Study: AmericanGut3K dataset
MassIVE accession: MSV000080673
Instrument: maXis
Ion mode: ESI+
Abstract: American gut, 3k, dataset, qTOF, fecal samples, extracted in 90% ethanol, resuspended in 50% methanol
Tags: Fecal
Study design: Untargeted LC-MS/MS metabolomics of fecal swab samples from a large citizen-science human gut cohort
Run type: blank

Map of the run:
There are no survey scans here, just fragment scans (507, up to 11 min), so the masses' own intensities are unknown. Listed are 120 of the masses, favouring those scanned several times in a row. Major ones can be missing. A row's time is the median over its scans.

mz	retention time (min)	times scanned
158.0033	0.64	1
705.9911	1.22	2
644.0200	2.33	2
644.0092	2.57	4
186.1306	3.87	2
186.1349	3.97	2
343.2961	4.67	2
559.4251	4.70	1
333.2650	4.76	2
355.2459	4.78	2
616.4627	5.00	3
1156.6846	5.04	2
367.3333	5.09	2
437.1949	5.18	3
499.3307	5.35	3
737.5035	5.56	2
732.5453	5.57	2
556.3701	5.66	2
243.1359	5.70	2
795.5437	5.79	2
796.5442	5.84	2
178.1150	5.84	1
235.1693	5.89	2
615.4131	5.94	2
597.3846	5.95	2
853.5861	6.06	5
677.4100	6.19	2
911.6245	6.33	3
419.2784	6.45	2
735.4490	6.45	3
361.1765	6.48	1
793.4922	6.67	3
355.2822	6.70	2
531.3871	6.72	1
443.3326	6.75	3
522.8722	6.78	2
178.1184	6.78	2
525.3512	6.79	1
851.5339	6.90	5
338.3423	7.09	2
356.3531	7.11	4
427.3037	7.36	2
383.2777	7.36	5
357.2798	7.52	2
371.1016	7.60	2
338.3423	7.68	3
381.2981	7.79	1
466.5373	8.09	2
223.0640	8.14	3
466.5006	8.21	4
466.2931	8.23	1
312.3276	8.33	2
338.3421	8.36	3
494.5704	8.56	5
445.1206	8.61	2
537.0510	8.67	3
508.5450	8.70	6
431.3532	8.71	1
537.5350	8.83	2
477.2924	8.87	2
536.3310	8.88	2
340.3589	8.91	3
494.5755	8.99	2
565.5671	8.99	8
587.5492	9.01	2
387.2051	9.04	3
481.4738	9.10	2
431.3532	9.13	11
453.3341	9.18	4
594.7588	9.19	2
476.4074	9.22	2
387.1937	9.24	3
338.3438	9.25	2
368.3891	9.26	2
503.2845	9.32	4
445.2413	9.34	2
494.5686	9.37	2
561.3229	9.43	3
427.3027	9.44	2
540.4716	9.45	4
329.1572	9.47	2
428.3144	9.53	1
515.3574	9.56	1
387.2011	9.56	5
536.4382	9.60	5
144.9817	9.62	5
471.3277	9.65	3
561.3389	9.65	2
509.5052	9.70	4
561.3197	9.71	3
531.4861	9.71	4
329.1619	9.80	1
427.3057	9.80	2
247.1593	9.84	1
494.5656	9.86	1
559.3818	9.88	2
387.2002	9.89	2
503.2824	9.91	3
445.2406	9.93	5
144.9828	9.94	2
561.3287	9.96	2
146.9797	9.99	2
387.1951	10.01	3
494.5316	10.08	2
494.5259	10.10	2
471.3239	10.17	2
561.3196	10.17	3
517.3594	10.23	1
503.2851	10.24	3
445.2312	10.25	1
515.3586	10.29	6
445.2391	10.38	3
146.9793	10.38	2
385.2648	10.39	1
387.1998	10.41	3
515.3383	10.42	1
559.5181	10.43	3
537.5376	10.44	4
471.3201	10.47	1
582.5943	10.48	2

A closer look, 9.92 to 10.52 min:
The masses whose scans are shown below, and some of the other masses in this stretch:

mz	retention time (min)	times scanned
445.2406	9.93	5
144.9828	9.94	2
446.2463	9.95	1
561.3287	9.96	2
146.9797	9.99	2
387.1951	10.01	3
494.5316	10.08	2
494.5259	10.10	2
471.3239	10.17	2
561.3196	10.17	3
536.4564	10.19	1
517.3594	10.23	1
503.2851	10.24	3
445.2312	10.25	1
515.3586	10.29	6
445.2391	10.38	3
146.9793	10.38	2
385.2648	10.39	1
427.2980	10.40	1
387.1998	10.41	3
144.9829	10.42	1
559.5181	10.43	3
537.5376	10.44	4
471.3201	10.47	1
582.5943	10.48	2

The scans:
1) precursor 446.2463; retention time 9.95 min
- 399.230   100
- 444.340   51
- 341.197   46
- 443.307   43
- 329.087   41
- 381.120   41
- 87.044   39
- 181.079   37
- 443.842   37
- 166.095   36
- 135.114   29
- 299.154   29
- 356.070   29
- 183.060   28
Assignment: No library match. No confident formula. Small ions: 87.044 C4H7O2+.

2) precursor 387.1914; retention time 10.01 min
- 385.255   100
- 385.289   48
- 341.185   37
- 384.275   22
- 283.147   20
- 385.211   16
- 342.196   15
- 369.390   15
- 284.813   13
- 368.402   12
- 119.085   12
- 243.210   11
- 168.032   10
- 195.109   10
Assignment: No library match. No confident formula. Neutral losses: CH2O2 to 341.185. Small ions: 119.085 C9H11+.

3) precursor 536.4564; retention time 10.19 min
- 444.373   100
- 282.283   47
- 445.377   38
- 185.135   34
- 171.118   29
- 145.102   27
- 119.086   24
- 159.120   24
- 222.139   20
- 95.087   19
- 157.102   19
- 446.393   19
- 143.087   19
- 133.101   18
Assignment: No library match. No confident formula. Small ions: 157.102 C12H13+, 145.102 C11H13+, 133.101 C10H13+, 119.086 C9H11+.

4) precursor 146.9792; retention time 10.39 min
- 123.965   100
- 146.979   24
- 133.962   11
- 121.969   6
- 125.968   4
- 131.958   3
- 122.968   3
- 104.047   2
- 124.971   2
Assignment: Likely inorganic or metal-containing ion. (p = 0.80)

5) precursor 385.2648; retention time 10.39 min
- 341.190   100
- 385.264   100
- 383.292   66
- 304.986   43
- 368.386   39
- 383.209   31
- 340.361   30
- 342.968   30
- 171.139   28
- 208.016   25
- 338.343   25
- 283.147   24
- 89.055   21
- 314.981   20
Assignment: Best ion formula, uncertain: C27H33N2+. This scan alone may not settle the call. Some main peaks are unassigned, so the spectrum may be mixed.

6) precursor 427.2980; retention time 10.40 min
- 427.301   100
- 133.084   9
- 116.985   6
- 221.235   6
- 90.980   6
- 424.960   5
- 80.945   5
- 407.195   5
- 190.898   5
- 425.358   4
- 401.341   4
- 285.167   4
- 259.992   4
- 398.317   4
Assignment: Best ion formula, uncertain: C23H43N2O3S+. This scan alone may not settle the call.

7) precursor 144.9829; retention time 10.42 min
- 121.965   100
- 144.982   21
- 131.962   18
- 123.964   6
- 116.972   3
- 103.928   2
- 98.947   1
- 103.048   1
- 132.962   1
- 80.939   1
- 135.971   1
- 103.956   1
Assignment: Likely inorganic or metal-containing ion. (p = 0.80)

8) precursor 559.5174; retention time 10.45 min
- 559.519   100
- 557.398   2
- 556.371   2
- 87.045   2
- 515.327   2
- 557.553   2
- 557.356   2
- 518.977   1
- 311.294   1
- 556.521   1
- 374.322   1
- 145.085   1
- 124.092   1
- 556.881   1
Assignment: Best ion formula, uncertain: C34H68N2NaO2+. This ion alone may not settle the call.

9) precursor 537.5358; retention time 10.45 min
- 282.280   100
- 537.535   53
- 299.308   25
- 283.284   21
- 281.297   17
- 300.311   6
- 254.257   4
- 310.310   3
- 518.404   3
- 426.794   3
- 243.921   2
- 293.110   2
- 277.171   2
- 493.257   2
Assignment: Ion C34H69N2O2+, likely [M+H]+ of C34H68N2O2; structure open. This scan alone may not settle the call. (p = 0.93).
Assigned peaks:
- 537.535 C34H69N2O2+ (precursor)
- 282.280 C18H36NO+
Ranked candidates for C34H68N2O2 [M+H]+:
- N-[2-(hexadecanoylamino)ethyl]hexadecanamide, CCCCCCCCCCCCCCCC(=O)NCCNC(=O)CCCCCCCCCCCCCCC, p=0.45
- other, p=0.55

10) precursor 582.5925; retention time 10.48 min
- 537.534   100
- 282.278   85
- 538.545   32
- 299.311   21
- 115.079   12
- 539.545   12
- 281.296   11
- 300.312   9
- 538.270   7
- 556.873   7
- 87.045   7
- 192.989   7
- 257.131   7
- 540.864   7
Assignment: Tentatively N-[2-(hexadecanoylamino)ethyl]octadecanamide, CCCCCCCCCCCCCCCCCC(=O)NCCNC(=O)CCCCCCCCCCCCCCC or a related isomer (C36H72N2O2, [M+NH4]+). This scan alone may not settle the call. (p = 0.67).
Assigned peaks:
- 537.534 C34H69N2O2+
- 282.278 C18H36NO+

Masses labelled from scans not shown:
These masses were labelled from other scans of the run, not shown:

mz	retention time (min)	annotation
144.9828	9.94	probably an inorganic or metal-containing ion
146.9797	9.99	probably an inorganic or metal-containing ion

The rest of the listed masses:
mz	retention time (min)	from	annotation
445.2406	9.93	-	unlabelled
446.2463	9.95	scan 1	unlabelled
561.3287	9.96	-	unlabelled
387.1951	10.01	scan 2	unlabelled
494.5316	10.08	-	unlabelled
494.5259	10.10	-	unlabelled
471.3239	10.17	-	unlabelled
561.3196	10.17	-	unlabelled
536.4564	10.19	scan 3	unlabelled
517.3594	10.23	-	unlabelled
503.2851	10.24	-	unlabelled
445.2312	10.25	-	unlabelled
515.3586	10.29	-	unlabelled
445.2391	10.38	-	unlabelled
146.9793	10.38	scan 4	probably an inorganic or metal-containing ion
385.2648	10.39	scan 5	tentatively C27H33N2+ (the spectrum may be mixed)
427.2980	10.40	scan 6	tentatively C23H43N2O3S+
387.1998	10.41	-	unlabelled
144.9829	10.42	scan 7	probably an inorganic or metal-containing ion
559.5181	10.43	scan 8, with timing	probably [M+Na]+ of the molecule that gives 537.5376 (C34H68N2O2)
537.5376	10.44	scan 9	probably C34H68N2O2 [M+H]+
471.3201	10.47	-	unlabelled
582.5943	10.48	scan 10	tentatively N-[2-(hexadecanoylamino)ethyl]octadecanamide or an isomer, C36H72N2O2 [M+NH4]+, usually a lab contaminant

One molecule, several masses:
- At 10.44 min, 2 masses probably come from one molecule, C34H68N2O2: 537.5376 [M+H]+ and 559.5181 [M+Na]+.